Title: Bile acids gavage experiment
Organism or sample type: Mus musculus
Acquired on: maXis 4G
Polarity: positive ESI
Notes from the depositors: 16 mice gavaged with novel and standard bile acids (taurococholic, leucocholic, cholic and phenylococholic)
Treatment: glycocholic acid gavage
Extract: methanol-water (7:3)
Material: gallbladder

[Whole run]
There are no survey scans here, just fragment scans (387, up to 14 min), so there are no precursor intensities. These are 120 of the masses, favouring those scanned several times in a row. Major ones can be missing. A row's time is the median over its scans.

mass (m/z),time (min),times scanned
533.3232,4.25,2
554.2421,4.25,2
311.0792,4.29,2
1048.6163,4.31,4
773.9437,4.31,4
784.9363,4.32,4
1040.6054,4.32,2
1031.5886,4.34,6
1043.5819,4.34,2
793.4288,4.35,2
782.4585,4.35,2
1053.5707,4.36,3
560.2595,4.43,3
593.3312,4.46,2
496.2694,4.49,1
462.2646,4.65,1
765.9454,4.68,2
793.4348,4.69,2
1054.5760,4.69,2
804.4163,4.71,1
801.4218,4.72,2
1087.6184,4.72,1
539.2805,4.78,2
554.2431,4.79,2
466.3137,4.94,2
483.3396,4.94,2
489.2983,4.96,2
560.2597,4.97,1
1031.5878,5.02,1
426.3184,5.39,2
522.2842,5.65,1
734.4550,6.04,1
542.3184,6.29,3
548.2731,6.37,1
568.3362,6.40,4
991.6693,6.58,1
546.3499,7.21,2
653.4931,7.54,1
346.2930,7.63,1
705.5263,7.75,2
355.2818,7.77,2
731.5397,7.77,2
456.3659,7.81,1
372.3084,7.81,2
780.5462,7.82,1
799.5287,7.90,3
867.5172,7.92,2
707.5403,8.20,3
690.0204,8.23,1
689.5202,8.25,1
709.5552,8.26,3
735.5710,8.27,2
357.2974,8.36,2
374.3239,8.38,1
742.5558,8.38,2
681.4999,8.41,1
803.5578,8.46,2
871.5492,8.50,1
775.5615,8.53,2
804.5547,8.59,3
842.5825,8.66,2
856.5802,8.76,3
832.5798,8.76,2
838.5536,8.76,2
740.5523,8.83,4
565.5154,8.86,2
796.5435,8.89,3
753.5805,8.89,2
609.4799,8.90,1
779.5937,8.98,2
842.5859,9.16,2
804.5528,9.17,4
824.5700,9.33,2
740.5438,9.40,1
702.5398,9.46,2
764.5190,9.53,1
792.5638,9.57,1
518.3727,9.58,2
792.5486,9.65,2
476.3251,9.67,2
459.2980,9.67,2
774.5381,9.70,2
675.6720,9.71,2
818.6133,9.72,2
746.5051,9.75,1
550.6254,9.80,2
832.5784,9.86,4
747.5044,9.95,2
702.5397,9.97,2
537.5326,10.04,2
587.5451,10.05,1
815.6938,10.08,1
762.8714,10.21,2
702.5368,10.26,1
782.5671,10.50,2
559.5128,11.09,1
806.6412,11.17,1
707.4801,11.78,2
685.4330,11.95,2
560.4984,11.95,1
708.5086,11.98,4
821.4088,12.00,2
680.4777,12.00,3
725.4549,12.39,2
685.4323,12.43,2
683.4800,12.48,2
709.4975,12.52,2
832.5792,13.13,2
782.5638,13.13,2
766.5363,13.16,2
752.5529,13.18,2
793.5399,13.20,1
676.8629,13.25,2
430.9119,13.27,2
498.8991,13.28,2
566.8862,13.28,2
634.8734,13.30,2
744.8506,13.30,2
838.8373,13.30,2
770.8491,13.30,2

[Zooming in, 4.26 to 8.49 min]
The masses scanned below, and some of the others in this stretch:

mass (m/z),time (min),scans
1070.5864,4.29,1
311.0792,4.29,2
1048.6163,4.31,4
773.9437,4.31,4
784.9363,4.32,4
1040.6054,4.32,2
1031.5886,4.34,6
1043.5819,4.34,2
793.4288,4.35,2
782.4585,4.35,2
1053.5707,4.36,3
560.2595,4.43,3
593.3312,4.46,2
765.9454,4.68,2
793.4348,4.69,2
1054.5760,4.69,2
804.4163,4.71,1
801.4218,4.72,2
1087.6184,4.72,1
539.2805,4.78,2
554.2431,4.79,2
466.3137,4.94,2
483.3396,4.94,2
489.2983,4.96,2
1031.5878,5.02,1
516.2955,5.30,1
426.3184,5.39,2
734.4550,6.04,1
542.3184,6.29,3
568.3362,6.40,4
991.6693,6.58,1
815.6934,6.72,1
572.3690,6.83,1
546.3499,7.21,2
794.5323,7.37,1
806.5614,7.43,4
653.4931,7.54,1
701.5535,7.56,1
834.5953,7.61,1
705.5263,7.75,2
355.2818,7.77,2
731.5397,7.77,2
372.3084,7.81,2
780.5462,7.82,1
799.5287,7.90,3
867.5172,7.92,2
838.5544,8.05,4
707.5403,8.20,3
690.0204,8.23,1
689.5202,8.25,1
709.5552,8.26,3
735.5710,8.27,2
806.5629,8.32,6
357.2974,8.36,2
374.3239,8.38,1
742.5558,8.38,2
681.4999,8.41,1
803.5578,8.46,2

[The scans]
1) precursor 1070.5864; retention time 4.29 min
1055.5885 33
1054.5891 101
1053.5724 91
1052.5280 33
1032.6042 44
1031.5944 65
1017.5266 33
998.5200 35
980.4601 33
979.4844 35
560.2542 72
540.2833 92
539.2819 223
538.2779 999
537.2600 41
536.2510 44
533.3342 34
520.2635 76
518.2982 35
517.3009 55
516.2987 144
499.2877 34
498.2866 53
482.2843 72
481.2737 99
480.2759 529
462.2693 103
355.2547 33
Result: Ion formula C52H93N3NaO14S2+; adduct and structure open. This ion alone may not settle the call. Much of the strong signal is not assigned to this ion.

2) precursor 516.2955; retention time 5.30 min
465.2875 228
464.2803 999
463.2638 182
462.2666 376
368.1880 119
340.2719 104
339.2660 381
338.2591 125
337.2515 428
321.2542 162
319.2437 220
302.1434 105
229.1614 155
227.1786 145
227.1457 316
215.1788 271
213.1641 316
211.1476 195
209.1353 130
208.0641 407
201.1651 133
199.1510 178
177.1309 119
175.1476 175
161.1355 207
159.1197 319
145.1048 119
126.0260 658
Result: [M+H]+ of C26H45NO7S; probably Taurocholic acid, CC(CCC(=O)NCCS(=O)(=O)O)C1CCC2C3C(O)CC4CC(O)CCC4(C)C3CC(O)C12C or a near isomer. Confidence 0.86. Class: Steroids and steroid derivatives.
Structure candidates for C26H45NO7S [M+H]+, most likely first: Taurocholic acid, CC(CCC(=O)NCCS(=O)(=O)O)C1CCC2C3C(O)CC4CC(O)CCC4(C)C3CC(O)C12C, p=0.32; CC(CCC(=O)NCCS(=O)(=O)O)C1CCC2C3(O)CCC4CC(O)CCC4(C)C3CC(O)C12C, p=0.04; CC(CCC(=O)NCCS(=O)(=O)O)C1CCC2C3C(O)CC4CC(O)CCC4(C)C3C(O)CC12C, p=0.03; CC(CCC(=O)NCCS(=O)(=O)O)C1CCC2C3CC(O)C4CC(O)CCC4(C)C3CC(O)C12C, p=0.03; other, p=0.58
Peak formulas, by exact mass: 145.1048: C8H17S+; 159.1197: C9H19S+; 161.1355: C9H21S+; 175.1476: C13H19+; 177.1309: C9H21OS+; 199.1510: C12H23S+; 201.1651: C15H21+; 208.0641: C7H14NO4S+; 209.1353: C13H21S+; 211.1476: C16H19+; 213.1641: C16H21+; 302.1434: C14H24NO4S+; 319.2437: C24H31+; 368.1880: C19H30NO4S+ (C7H16O3 lost); 462.2666: C26H40NO4S+ (3 H2O lost)

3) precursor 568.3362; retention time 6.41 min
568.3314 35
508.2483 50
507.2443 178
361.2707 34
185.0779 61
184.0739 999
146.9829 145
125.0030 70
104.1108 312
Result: A weak lead: LPC 22:6, C30H50NO7P, [M+H]+. A better scan would help confirm this. Confidence 0.60.

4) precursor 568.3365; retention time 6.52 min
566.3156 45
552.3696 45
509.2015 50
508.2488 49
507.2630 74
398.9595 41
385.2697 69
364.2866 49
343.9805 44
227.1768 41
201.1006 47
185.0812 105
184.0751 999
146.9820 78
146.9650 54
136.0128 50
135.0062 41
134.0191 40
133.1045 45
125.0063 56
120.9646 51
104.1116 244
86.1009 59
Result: A weak lead: LPC 22:6, C30H50NO7P, [M+H]+. A better scan would help confirm this. Confidence 0.54.
Peak formulas, by exact mass: 364.2866: C22H38NO3+

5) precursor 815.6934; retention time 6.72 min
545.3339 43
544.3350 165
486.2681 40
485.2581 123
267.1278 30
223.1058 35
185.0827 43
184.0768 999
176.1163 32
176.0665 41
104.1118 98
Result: Ion C47H96N2O6P+, likely [M+H]+ of C47H95N2O6P; structure open. Confidence 1.00. Class: Sphingolipids.

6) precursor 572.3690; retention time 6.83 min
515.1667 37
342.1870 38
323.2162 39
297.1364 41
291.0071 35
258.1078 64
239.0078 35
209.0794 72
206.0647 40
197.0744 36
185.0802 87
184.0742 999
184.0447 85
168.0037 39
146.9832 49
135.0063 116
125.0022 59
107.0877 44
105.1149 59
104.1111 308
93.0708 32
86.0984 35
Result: Ion C30H55NO7P+, likely [M+H]+ of C30H54NO7P; structure open. A better scan would help confirm this. Confidence 0.75.

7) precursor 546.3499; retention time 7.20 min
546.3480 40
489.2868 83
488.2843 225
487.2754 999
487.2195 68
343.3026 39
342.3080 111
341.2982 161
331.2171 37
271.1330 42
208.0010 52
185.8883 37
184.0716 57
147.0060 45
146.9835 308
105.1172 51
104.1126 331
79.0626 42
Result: Ion formula C26H54NNaO7P+; adduct and structure open. A better scan would help confirm this.

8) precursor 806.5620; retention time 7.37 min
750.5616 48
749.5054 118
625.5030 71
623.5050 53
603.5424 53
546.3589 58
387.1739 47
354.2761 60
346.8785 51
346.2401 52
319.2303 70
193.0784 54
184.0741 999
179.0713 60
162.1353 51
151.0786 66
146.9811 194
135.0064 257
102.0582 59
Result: Ion C46H81NO8P+, likely [M+H]+ of C46H80NO8P; structure open. A better scan would help confirm this. Confidence 0.86.
Peak formulas, by exact mass: 179.0713: C10H11O3+; 354.2761: C17H41NO4P+; 546.3589: C28H53NO7P+

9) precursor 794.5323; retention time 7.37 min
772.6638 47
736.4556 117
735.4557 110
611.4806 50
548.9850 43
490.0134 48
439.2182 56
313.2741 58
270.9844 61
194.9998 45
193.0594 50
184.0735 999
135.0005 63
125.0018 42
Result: A weak lead: PC 36:6;O, C44H76NO9P, [M+H]+. A better scan would help confirm this. Confidence 0.57.
Peak formulas, by exact mass: 313.2741: C19H37O3+; 736.4556: C40H67NO9P+ (C4H10 lost)

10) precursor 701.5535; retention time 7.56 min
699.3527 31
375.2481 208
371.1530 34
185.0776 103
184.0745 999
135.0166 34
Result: SM 34:2;O2, C39H77N2O6P, [M+H]+; sphingomyelin by its class-specific fragments.

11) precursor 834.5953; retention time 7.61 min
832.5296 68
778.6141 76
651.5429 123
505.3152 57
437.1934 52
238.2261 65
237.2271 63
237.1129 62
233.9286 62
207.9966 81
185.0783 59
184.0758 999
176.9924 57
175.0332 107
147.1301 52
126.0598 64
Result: Lipid PC 40:6 (C48H84NO8P, [M+H]+); chains and positions are not fixed. Confidence 1.00.
Peak formulas, by exact mass: 237.1129: C13H17O4+; 778.6141: C46H85NO6P+ (C2O2 lost)

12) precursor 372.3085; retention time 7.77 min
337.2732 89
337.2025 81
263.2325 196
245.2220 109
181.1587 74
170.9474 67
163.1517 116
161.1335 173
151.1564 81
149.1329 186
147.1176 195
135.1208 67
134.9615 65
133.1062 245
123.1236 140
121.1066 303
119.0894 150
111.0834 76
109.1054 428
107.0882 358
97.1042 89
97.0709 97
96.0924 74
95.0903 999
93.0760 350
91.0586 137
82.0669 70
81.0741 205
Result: Ion formula C21H42NO4+; adduct and structure open. A better scan would help confirm this. Much of the strong signal is not assigned to this ion.

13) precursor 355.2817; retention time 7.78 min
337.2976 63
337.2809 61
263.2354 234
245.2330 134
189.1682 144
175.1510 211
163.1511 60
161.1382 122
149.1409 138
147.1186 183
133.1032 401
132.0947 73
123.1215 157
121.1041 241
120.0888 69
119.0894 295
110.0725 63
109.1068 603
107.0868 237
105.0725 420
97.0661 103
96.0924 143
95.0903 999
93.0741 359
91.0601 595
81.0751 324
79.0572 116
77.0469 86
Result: Best ion formula, uncertain: C21H39O4+. This ion alone may not settle the call. Much of the strong signal is not assigned to this ion.

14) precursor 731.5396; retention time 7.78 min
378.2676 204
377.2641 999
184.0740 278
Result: Ion formula C42H76NaO8+; adduct and structure open. A better scan would help confirm this.

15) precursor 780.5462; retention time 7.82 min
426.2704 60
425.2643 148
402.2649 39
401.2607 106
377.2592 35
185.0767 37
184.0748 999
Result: Lipid: PC 36:5 (C44H78NO8P, [M+H]+).

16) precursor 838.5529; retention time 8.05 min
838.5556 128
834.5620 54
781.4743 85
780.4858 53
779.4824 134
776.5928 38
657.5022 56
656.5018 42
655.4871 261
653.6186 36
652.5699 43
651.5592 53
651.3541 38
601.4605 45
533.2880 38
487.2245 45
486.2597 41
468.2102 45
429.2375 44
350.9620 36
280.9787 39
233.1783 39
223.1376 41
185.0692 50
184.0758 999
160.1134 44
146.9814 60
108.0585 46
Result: Best ion formula, uncertain: C46H81NO10P+. Confidence 0.78. Class: Glycerophospholipids.
Peak formulas, by exact mass: 601.4605: C34H66O6P+; 652.5699: C43H74NO3+ (C3H7O7P lost); 655.4871: C41H68O4P+ (C5H13NO6 lost); 656.5018: C37H71NO6P+ (C9H10O4 lost); 657.5022: C41H70O4P+ (C5H11NO6 lost); 838.5556: C46H81NO10P+ precursor

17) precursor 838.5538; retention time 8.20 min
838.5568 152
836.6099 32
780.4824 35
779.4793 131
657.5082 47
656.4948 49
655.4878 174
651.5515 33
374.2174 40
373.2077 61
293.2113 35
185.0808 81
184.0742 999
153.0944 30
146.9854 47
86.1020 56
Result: Best ion formula, uncertain: C46H81NO10P+. Confidence 0.78. Class: Glycerophospholipids.
Peak formulas, by exact mass: 146.9854: C4H4O4P+; 185.0808: C9H13O4+; 374.2174: C18H32NO7+; 655.4878: C41H68O4P+ (C5H13NO6 lost); 838.5568: C46H81NO10P+ precursor

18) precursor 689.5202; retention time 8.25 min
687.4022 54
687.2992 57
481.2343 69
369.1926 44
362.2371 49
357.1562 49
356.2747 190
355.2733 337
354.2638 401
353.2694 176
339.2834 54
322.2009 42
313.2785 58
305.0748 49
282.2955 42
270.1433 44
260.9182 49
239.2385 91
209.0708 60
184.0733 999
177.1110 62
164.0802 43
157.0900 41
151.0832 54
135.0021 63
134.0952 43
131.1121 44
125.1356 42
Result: A weak lead: SM 32:2;O3, C37H73N2O7P, [M+H]+. Confidence 0.56.
Peak formulas, by exact mass: 209.0708: C13H9N2O+; 239.2385: C16H31O+; 322.2009: C18H28NO4+; 353.2694: C21H37O4+; 354.2638: C20H36NO4+; 355.2733: C16H40N2O4P+

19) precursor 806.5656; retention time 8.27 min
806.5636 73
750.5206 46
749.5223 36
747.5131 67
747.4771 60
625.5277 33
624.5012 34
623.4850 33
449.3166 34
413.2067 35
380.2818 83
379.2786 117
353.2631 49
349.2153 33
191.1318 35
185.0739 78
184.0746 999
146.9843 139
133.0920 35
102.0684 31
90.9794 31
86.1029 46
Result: Ion C46H81NO8P+, likely [M+H]+ of C46H80NO8P; structure open. Confidence 0.97. Class: Glycerophospholipids.
Peak formulas, by exact mass: 146.9843: C4H4O4P+; 380.2818: C22H38NO4+; 806.5636: C46H81NO8P+ precursor

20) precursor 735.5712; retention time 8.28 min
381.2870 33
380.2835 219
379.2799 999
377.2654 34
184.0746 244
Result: Best ion formula, uncertain: C42H80NaO8+. A better scan would help confirm this.

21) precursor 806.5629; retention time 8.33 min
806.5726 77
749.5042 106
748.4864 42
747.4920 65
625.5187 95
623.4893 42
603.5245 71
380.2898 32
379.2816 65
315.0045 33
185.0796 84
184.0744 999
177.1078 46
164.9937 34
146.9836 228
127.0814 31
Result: Ion C46H81NO8P+, likely [M+H]+ of C46H80NO8P; structure open. Confidence 0.88. Class: Glycerophospholipids. A better scan would help confirm this.
Peak formulas, by exact mass: 146.9836: C4H4O4P+; 806.5726: C46H81NO8P+ precursor

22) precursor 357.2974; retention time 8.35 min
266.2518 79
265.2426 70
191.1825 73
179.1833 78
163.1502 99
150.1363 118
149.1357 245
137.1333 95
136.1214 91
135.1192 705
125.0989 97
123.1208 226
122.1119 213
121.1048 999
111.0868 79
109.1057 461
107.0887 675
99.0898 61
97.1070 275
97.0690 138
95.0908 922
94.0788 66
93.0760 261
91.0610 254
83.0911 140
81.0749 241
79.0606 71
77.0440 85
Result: Ion formula C21H41O4+; adduct and structure open. Much of the strong signal is not assigned to this ion.

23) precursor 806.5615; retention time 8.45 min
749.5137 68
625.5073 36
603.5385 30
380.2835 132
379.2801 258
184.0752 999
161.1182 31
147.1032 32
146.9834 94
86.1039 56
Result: Best ion formula, uncertain: C46H81NO8P+. Confidence 0.65. Class: Glycerophospholipids.
Peak formulas, by exact mass: 749.5137: C43H74O8P+ (C3H7N lost)

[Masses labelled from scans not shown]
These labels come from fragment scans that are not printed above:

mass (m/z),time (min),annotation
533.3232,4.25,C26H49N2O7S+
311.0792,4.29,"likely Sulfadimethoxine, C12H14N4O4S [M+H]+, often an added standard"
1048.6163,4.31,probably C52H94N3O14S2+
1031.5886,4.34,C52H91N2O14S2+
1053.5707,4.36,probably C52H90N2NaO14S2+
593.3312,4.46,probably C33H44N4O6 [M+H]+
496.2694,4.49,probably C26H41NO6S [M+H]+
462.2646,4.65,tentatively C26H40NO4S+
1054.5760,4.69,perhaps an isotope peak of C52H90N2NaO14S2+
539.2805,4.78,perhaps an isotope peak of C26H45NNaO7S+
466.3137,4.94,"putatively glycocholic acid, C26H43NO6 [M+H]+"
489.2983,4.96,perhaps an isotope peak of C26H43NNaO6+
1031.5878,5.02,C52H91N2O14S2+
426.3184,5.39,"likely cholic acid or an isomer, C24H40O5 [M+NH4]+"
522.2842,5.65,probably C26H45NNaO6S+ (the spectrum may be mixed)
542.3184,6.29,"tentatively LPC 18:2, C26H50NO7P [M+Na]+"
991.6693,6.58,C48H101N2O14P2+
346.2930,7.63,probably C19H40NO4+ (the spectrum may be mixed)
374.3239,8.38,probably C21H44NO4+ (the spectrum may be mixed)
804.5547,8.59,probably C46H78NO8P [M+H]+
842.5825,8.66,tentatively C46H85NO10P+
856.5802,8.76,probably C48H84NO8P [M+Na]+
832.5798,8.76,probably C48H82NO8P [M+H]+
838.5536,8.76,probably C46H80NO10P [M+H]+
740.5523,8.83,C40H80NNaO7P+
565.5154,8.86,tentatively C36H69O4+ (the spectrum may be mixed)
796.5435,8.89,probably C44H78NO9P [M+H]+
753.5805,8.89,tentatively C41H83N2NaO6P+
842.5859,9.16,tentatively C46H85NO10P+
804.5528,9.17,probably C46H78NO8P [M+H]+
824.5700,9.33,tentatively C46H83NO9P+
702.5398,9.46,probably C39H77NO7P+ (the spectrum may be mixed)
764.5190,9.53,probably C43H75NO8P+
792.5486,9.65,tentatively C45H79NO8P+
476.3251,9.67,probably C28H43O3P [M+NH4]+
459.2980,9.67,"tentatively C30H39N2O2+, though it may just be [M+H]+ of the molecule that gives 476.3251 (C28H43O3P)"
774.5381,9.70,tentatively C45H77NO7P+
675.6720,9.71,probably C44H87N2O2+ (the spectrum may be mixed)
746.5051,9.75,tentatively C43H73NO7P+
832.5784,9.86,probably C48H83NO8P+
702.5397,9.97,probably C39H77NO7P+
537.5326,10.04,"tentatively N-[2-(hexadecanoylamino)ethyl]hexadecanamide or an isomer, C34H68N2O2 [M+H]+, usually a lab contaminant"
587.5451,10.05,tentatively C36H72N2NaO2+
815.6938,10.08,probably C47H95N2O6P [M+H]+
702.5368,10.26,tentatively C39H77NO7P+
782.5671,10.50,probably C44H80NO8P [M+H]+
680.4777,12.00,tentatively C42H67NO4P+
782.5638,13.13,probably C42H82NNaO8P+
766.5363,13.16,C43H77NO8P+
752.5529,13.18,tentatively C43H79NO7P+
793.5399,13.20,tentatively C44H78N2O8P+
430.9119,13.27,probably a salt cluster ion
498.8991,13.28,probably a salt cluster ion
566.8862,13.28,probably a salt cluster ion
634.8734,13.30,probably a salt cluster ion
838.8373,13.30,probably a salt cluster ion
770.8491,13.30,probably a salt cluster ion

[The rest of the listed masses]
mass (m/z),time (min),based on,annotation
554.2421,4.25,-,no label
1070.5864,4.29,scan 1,probably C52H93N3NaO14S2+ (the spectrum may be mixed)
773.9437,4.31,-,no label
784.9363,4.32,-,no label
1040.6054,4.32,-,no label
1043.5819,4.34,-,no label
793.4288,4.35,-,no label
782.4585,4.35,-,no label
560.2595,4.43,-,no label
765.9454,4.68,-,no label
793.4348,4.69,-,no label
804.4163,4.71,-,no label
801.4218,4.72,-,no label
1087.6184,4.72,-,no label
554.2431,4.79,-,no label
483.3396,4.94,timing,probably [M+NH4]+ of the molecule that gives 466.3137 (putatively glycocholic acid)
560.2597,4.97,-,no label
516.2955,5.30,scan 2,"likely Taurocholic acid or an isomer, C26H45NO7S [M+H]+"
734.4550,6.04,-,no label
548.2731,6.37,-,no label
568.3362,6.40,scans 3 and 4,"tentatively LPC 22:6, C30H50NO7P [M+H]+"
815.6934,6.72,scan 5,probably C47H95N2O6P [M+H]+
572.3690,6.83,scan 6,probably C30H54NO7P [M+H]+
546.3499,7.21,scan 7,probably C26H54NNaO7P+
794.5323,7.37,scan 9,"tentatively PC 36:6;O, C44H76NO9P [M+H]+"
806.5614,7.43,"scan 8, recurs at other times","probably C46H80NO8P [M+H]+ (perhaps background, or a peak's tail)"
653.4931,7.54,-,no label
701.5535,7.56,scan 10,"SM 34:2;O2, C39H77N2O6P [M+H]+"
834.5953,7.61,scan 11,"PC 40:6, C48H84NO8P [M+H]+"
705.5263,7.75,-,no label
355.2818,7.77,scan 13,tentatively C21H39O4+ (the spectrum may be mixed)
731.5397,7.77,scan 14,probably C42H76NaO8+
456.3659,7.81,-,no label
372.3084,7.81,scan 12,probably C21H42NO4+ (the spectrum may be mixed)
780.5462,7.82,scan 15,"PC 36:5, C44H78NO8P [M+H]+"
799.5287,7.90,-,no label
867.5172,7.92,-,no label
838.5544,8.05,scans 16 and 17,tentatively C46H81NO10P+
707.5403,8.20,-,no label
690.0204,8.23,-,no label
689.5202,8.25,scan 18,"tentatively SM 32:2;O3, C37H73N2O7P [M+H]+"
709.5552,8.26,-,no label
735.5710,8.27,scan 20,tentatively C42H80NaO8+
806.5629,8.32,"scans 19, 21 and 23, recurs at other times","probably C46H80NO8P [M+H]+ (perhaps background, or a peak's tail)"
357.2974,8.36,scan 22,probably C21H41O4+ (the spectrum may be mixed)
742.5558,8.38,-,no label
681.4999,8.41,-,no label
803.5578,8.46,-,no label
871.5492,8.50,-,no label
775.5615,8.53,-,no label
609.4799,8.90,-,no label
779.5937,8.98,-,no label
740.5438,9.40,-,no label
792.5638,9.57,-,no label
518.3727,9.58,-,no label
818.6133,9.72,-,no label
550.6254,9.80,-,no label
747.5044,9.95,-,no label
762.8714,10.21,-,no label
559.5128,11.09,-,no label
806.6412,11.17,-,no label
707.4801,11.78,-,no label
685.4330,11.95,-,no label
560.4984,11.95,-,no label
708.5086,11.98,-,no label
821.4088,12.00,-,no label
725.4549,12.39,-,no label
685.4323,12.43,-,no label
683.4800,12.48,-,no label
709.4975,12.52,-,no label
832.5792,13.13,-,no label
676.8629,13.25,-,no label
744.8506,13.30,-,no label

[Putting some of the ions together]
- At 4.94 min, 2 masses probably come from one molecule, putatively glycocholic acid (C26H43NO6): 466.3137 [M+H]+ and 483.3396 [M+NH4]+.